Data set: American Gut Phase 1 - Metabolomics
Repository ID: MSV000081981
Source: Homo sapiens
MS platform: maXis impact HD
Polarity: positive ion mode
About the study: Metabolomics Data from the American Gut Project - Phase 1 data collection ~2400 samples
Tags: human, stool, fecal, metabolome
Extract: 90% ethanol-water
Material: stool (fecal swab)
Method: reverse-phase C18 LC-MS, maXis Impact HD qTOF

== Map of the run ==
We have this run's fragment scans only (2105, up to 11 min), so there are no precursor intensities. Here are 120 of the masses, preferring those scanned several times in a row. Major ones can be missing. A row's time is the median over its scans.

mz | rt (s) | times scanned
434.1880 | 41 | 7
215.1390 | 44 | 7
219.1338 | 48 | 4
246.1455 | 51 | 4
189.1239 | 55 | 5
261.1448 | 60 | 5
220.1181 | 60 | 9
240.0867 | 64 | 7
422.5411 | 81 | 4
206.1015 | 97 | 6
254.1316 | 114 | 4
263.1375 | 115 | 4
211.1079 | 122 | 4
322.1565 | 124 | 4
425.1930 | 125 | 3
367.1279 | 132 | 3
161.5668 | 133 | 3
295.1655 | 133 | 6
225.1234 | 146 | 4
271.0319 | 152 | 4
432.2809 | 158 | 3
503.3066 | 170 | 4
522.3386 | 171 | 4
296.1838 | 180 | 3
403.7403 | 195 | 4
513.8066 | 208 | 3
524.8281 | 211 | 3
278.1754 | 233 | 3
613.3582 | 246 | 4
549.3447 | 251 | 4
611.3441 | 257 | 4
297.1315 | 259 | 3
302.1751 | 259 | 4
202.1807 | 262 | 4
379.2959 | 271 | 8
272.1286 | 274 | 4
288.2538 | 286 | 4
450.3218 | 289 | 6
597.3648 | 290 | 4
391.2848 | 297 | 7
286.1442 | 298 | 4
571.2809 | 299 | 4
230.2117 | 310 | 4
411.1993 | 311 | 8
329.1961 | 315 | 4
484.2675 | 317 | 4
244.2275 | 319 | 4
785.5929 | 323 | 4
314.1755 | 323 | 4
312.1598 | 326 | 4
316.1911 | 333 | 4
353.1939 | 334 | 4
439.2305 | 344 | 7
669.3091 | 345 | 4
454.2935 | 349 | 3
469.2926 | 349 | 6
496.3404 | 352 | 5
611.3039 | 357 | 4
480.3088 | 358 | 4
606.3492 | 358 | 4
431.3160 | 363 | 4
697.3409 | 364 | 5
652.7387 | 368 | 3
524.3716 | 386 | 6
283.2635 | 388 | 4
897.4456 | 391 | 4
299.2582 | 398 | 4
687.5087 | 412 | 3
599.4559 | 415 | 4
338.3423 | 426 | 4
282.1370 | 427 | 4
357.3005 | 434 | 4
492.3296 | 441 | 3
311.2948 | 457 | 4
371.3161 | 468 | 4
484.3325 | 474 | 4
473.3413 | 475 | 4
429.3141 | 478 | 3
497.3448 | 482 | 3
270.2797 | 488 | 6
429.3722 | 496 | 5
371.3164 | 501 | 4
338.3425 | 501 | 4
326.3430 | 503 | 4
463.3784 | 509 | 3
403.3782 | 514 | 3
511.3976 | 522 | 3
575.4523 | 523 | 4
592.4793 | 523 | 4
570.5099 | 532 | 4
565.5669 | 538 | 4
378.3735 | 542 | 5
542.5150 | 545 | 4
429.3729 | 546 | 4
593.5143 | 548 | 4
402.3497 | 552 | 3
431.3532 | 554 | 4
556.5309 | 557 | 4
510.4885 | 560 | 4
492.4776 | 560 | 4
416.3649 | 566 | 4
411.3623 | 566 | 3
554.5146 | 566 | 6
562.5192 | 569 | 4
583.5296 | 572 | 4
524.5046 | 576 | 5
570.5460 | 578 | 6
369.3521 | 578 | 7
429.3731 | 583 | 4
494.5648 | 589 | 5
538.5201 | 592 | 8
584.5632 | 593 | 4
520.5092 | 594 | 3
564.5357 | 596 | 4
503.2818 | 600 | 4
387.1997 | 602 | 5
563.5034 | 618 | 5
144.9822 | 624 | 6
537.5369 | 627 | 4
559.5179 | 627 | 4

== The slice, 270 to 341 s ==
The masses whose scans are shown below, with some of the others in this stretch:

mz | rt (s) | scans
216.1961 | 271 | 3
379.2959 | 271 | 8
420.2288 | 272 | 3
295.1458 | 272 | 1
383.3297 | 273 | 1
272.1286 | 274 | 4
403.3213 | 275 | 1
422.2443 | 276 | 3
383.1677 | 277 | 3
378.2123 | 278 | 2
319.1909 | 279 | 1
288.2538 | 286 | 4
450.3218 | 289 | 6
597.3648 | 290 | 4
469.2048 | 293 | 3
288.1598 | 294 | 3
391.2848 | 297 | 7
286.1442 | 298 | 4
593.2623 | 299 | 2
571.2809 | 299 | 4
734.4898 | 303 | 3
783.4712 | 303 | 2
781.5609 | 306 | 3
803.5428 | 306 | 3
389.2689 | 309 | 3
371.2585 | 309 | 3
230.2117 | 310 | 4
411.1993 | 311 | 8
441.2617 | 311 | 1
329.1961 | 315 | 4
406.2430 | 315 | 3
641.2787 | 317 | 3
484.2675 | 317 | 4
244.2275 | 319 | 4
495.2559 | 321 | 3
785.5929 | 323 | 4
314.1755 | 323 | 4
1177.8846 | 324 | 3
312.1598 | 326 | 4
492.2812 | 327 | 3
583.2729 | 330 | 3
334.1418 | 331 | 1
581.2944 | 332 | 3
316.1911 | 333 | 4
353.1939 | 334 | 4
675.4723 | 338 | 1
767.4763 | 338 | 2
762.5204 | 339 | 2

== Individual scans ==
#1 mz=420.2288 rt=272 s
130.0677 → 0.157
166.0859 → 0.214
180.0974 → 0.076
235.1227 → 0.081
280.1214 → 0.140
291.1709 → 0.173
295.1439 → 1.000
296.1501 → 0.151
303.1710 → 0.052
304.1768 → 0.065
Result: Tentative composition C25H30N3O3+. Confidence 0.61.
Peak formulas, by exact mass:
166.0859 = C9H12NO2+
235.1227 = C16H15N2+
280.1214 = C17H16N2O2+•
291.1709 = C16H23N2O3+
295.1439 = C18H19N2O2+
303.1710 = C17H23N2O3+

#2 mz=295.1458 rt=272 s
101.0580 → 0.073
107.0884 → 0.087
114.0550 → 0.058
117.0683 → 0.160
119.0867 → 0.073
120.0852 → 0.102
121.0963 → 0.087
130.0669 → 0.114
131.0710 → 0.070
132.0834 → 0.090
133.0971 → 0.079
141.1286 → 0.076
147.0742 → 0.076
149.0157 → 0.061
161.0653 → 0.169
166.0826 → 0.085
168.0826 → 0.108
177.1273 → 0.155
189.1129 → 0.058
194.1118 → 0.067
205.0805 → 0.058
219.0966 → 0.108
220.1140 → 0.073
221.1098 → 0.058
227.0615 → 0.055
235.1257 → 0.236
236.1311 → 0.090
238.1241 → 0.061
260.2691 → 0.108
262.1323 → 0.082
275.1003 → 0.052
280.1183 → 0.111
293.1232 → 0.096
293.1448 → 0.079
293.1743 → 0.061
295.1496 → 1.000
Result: Losses from the precursor: C2H4O2 to 235.1257, C2H5NO2 to 220.1140. Fragments with one fitting formula: 133.0971 C5H13N2O2+, 114.0550 C5H8NO2+.

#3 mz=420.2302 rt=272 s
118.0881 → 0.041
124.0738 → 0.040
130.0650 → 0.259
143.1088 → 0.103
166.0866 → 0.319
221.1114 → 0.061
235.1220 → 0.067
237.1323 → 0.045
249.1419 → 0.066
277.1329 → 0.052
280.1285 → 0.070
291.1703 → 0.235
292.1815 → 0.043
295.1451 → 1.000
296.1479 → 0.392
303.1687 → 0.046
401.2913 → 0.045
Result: Ion C25H30N3O3+, likely [M+H]+ of C25H29N3O3; structure open. This scan alone may not settle the call. Confidence 0.71.
Peak formulas, by exact mass:
130.0650 = C9H8N+
166.0866 = C9H12NO2+
277.1329 = C18H17N2O+
291.1703 = C16H23N2O3+
292.1815 = C19H22N3+
295.1451 = C18H19N2O2+

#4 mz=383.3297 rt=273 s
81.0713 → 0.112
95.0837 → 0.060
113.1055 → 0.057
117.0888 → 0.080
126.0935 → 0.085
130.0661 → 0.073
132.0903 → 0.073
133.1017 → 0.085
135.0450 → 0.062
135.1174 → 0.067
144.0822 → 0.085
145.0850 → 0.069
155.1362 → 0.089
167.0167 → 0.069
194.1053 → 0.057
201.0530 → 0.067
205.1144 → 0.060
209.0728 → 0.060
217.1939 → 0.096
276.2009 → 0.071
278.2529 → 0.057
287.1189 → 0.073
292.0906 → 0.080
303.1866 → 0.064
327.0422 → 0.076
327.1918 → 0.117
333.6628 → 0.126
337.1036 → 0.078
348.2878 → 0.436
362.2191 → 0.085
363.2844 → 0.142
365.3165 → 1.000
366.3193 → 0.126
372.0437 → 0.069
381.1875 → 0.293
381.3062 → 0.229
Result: Fragments with one fitting formula: 135.1174 C10H15+, 133.1017 C10H13+, 130.0661 C9H8N+.

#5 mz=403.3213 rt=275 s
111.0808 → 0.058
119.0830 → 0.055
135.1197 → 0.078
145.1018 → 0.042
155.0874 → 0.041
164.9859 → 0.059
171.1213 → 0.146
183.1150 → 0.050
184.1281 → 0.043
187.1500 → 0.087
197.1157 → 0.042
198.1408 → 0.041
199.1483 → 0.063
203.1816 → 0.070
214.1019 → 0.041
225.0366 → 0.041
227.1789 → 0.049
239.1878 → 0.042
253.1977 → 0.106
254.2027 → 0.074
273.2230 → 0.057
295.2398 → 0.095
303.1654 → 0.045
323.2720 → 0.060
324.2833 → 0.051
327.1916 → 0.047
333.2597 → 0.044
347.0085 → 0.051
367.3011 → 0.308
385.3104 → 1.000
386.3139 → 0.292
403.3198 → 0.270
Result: Composition C26H43O3+; not identified further. Confidence 0.99.
Structure candidates, most likely first:
CC(=O)C12CCCCC1CC1C3CC(C)C4(O)CC(O)CCC4(C)C3CCC12C as [M+H]+ 0.09
CC(CC(C)C1CCC2C3C(O)C(C)C4CC(O)CCC4(C)C3CCC12C)C(=O)O as [M+H-H2O]+ 0.07
CCC1(O)CC2CC(O)CCC2(C)C2CCC3(C)C(C(C)CCC(=O)O)CCC3C21 as [M+H-H2O]+ 0.03
something else 0.81
Peak formulas, by exact mass:
111.0808 = C7H11O+
145.1018 = C11H13+
199.1483 = C15H19+
227.1789 = C17H23+
273.2230 = C19H29O+
333.2597 = C25H33+
367.3011 = C26H39O+
385.3104 = C26H41O2+
403.3198 = C26H43O3+ precursor

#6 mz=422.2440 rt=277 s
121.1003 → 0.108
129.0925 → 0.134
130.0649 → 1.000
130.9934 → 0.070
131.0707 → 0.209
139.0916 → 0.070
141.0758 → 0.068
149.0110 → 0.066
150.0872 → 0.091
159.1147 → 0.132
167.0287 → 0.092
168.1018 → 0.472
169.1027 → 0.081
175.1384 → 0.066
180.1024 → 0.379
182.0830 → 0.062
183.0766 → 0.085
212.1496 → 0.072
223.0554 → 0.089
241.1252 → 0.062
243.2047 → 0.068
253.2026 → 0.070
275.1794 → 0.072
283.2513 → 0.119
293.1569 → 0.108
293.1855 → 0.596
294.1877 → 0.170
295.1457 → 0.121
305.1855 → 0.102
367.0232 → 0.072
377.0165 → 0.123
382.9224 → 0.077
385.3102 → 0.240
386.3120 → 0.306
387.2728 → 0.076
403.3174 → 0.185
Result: Ion C25H32N3O3+, likely [M+H]+ of C25H31N3O3; structure open. Confidence 0.90.
Peak formulas, by exact mass:
130.0649 = C9H8N+
150.0872 = C4H12N3O3+
168.1018 = C9H14NO2+
180.1024 = C10H14NO2+
183.0766 = C8H11N2O3+
275.1794 = C21H23+
293.1855 = C16H25N2O3+
295.1457 = C18H19N2O2+
305.1855 = C17H25N2O3+

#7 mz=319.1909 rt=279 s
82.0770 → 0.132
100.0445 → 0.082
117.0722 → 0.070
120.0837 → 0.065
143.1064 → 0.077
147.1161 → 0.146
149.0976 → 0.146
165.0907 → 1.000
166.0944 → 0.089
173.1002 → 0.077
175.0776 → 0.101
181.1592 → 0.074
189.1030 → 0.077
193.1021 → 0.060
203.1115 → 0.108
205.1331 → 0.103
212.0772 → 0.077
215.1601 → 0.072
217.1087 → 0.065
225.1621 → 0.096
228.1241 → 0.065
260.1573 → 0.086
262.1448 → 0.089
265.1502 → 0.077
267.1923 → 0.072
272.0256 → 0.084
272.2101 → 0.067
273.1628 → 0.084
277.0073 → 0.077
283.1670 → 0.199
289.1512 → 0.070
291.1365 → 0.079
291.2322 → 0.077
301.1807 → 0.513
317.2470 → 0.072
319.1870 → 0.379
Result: Composition C19H27O4+; not identified further. Confidence 0.97.
Peak formulas, by exact mass:
143.1064 = C8H15O2+
147.1161 = C11H15+
165.0907 = C10H13O2+
181.1592 = C12H21O+
301.1807 = C19H25O3+

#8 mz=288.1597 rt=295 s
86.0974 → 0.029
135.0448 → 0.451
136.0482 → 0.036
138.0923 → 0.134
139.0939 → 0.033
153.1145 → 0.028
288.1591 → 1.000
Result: [M+H]+, C17H21NO3, O=C(C=CCCc1ccc2c(c1)OCO2)N1CCCCC1, Piperanine [level 2].
Peak formulas, by exact mass:
86.0974 = C5H12N+
135.0448 = C8H7O2+ methylenedioxybenzyl or methoxybenzoyl
138.0923 = C8H12NO+
288.1591 = C17H22NO3+ precursor

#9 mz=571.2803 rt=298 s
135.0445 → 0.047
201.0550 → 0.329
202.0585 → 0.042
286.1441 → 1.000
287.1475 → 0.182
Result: Composition C34H39N2O6+; not identified further. Confidence 1.00.
Peak formulas, by exact mass:
135.0445 = C8H7O2+
201.0550 = C12H9O3+
286.1441 = C17H20NO3+

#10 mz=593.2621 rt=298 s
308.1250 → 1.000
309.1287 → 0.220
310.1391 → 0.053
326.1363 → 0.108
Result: Composition C34H38N2NaO6+; not identified further. Confidence 0.96.
Peak formulas, by exact mass:
308.1250 = C17H19NNaO3+
326.1363 = C17H21NNaO4+

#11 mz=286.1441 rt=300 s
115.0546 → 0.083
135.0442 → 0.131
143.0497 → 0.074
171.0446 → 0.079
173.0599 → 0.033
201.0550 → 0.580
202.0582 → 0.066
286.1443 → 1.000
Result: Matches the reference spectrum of Piperine. Formula C17H19NO3, ion [M+H]+, structure O=C(C=CC=Cc1ccc2c(c1)OCO2)N1CCCCC1.
Peak formulas, by exact mass:
115.0546 = C9H7+
135.0442 = C8H7O2+
143.0497 = C10H7O+
171.0446 = C11H7O2+
173.0599 = C11H9O2+
201.0550 = C12H9O3+
286.1443 = C17H20NO3+ precursor

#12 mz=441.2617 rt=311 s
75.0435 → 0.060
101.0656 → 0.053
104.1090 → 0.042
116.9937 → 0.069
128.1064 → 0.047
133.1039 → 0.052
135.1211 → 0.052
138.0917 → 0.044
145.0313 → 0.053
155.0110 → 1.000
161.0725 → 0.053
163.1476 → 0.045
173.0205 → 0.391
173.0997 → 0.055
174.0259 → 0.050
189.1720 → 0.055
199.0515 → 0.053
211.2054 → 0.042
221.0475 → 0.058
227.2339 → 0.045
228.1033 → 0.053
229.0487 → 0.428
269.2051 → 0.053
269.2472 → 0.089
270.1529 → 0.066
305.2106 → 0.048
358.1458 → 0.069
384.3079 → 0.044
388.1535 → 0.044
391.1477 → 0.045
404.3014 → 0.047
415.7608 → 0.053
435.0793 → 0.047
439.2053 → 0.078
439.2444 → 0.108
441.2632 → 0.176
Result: Tentative composition C20H42O8P+. Confidence 0.58.
Structure candidates for C20H41O8P [M+H]+, most likely first:
CCCCCCCCCCCCCC(=O)OCC(O)COP(=O)(O)OCC(C)O 0.21
CCCCCCCCCCCCCCCC(=O)OC(COCO)COP(=O)(O)O 0.11
CCCCCCCCCCCCCCC(=O)OCCOP(=O)(O)OCC(O)CO 0.06
CCCCCCCCCCCCCC(=O)OCCCOP(=O)(O)OCC(O)CO 0.05
something else 0.57
Peak formulas, by exact mass:
75.0435 = C3H7O2+
155.0110 = C3H8O5P+
163.1476 = C12H19+
173.0205 = C3H10O6P+
199.0515 = C9H12O3P+
211.2054 = C14H27O+
269.2472 = C17H33O2+
305.2106 = C19H29O3+
441.2632 = C20H42O8P+ precursor

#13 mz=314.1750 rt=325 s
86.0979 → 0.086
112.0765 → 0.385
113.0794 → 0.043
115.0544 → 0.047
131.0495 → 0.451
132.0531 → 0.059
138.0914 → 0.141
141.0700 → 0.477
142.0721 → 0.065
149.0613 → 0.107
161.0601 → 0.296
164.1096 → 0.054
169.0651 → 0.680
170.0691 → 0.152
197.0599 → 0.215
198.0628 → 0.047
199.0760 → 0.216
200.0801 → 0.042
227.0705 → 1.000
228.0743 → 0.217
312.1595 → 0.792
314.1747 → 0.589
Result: Composition C19H24NO3+; not identified further. Confidence 1.00.
Peak formulas, by exact mass:
112.0765 = C6H10NO+
115.0544 = C9H7+
131.0495 = C9H7O+
138.0914 = C8H12NO+
141.0700 = C11H9+
161.0601 = C10H9O2+
169.0651 = C12H9O+
197.0599 = C13H9O2+
199.0760 = C13H11O2+
227.0705 = C14H11O3+
314.1747 = C19H24NO3+ precursor

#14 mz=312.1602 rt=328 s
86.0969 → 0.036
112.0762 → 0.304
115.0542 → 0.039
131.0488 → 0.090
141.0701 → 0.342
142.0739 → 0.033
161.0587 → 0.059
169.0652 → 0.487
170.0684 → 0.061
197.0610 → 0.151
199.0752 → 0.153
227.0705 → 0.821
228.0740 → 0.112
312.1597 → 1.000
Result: [M+H]+ of C19H21NO3, probably Piperettine, O=C(C=CC=CC=Cc1ccc2c(c1)OCO2)N1CCCCC1. Confidence 0.72. Likely class: Benzodioxoles.
Structure candidates for C19H21NO3 [M+H]+, most likely first:
Piperettine, O=C(C=CC=CC=Cc1ccc2c(c1)OCO2)N1CCCCC1 0.72
something else 0.28
Peak formulas, by exact mass:
86.0969 = C5H12N+
112.0762 = C6H10NO+
115.0542 = C9H7+
131.0488 = C9H7O+
141.0701 = C11H9+
169.0652 = C12H9O+
197.0610 = C13H9O2+
199.0752 = C13H11O2+
227.0705 = C14H11O3+
312.1597 = C19H22NO3+ precursor

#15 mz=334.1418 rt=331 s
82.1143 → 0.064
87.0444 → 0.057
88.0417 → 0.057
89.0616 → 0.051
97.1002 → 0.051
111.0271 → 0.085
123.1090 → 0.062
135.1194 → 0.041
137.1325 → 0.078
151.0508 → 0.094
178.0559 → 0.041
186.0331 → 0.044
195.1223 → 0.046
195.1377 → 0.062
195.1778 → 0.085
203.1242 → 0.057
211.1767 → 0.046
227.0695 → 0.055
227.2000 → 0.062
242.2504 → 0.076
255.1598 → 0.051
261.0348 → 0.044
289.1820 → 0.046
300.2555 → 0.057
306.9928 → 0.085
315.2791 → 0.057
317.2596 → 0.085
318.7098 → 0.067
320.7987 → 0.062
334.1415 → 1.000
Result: Elutes with scan 14, and the two masses fit one molecule, C19H21NO3, as [M+H]+ there and [M+Na]+ here. So this ion is probably C19H21NNaO3+.

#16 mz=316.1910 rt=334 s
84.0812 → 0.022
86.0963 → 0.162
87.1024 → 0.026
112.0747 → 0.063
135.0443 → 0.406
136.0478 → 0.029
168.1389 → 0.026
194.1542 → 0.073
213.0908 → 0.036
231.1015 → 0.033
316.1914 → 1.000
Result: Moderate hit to piperettine, O=C(CCCCC=Cc1ccc2c(c1)OCO2)N1CCCCC1; C19H25NO3 as [M+H]+. The formula is firmer than the structure.
Peak formulas, by exact mass:
84.0812 = C5H10N+
86.0963 = C5H12N+
135.0443 = C8H7O2+
194.1542 = C12H20NO+
213.0908 = C14H13O2+
231.1015 = C14H15O3+
316.1914 = C19H26NO3+ precursor

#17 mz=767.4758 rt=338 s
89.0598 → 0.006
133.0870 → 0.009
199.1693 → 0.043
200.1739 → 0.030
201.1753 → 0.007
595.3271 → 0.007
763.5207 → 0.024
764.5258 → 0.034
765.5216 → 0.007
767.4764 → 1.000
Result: [M+Na]+ of C36H72O15; best candidate, uncertain: CCCCCCCCCC(=O)OCCOCCOCCOCCOCCOCCOCCOCCOCCOCCOCCOCCOCCO.

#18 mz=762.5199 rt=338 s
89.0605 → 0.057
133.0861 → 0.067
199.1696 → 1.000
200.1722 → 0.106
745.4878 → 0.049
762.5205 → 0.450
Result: Elutes with scan 17, and together they fit one molecule, C36H72O15, as [M+Na]+ there and [M+NH4]+ here. [M+NH4]+ of C36H72O15, probably CCCCCCCCCC(=O)OCCOCCOCCOCCOCCOCCOCCOCCOCCOCCOCCOCCOCCO. Confidence 0.73.
Structure candidates for C36H72O15 [M+NH4]+, most likely first:
CCCCCCCCCC(=O)OCCOCCOCCOCCOCCOCCOCCOCCOCCOCCOCCOCCOCCO 0.73
something else 0.27
Peak formulas, by exact mass:
89.0605 = C4H9O2+
133.0861 = C6H13O3+
199.1696 = C12H23O2+
762.5205 = C36H76NO15+ precursor

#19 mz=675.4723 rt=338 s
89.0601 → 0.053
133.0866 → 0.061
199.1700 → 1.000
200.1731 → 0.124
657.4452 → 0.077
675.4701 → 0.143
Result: [M+NH4]+ of C32H64O13; best candidate, uncertain: CCCCCCCCCC(=O)OCCOCCOCCOCCOCCOCCOCCOCCOCCOCCOCCO. The selected precursor is its M+1 isotope peak. Confidence 0.59.

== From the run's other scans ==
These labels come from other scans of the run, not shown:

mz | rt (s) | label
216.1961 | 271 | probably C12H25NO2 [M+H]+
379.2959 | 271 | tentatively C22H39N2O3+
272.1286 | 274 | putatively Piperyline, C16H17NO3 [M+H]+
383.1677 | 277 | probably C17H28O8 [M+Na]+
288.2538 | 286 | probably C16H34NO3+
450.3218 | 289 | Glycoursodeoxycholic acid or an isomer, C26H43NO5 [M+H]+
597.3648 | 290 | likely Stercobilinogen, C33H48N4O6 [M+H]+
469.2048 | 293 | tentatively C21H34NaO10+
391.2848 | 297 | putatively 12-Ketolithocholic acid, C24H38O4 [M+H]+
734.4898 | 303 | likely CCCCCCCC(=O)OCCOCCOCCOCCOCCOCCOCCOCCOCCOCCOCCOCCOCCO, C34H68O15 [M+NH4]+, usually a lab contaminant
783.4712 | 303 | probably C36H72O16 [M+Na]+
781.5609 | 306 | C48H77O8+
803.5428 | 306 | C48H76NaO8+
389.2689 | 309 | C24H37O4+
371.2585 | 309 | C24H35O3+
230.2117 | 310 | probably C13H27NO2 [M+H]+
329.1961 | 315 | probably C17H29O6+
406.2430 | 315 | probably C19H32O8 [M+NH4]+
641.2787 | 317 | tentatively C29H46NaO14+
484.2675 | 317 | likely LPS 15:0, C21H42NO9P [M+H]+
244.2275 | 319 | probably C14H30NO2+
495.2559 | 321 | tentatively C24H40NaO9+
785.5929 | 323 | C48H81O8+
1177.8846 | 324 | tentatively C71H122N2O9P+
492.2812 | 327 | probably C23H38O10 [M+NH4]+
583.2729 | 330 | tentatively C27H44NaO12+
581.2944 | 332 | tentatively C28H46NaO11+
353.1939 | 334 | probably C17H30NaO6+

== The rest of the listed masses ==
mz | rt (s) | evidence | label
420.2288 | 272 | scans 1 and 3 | probably C25H29N3O3 [M+H]+
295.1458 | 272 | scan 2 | unknown
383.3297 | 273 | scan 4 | unknown
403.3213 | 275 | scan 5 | C26H43O3+
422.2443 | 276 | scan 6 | probably C25H31N3O3 [M+H]+
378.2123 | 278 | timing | probably [M+NH4]+ of the molecule that gives 383.1677 (C17H28O8)
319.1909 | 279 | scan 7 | C19H27O4+
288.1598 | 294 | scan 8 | putatively Piperanine, C17H21NO3 [M+H]+
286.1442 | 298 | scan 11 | putatively Piperine, C17H19NO3 [M+H]+
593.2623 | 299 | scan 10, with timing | probably [2M+Na]+ of the molecule that gives 286.1442 (putatively Piperine)
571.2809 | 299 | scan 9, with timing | probably [2M+H]+ of the molecule that gives 286.1442 (putatively Piperine)
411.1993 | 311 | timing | probably [M+Na]+ of the molecule that gives 406.2430 (C19H32O8)
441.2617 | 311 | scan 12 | tentatively C20H42O8P+
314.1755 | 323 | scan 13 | C19H24NO3+
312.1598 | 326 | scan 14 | likely Piperettine, C19H21NO3 [M+H]+
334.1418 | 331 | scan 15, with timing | probably [M+Na]+ of the molecule that gives 312.1598 (likely Piperettine)
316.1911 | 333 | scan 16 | tentatively piperettine or an isomer, C19H25NO3 [M+H]+
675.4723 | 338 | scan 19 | perhaps an isotope peak of C32H68NO13+
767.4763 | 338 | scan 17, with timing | probably [M+Na]+ of the molecule that gives 762.5204 (C36H72O15), usually a lab contaminant
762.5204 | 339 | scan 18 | likely CCCCCCCCCC(=O)OCCOCCOCCOCCOCCOCCOCCOCCOCCOCCOCCOCCOCCO, C36H72O15 [M+NH4]+, usually a lab contaminant

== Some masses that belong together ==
- At 277 s, 2 masses probably come from one molecule, C17H28O8: 383.1677 [M+Na]+ and 378.2123 [M+NH4]+.
- At 298 s, 3 masses probably come from one molecule, putatively Piperine (C17H19NO3): 286.1442 [M+H]+, 571.2809 [2M+H]+ and 593.2623 [2M+Na]+.
- At 315 s, 2 masses probably come from one molecule, C19H32O8: 406.2430 [M+NH4]+ and 411.1993 [M+Na]+.
- At 326 s, 2 masses probably come from one molecule, likely Piperettine (C19H21NO3): 312.1598 [M+H]+ and 334.1418 [M+Na]+.
- At 339 s, 2 masses probably come from one molecule, likely CCCCCCCCCC(=O)OCCOCCOCCOCCOCCOCCOCCOCCOCCOCCOCCOCCOCCO (C36H72O15), usually a lab contaminant: 762.5204 [M+NH4]+ and 767.4763 [M+Na]+.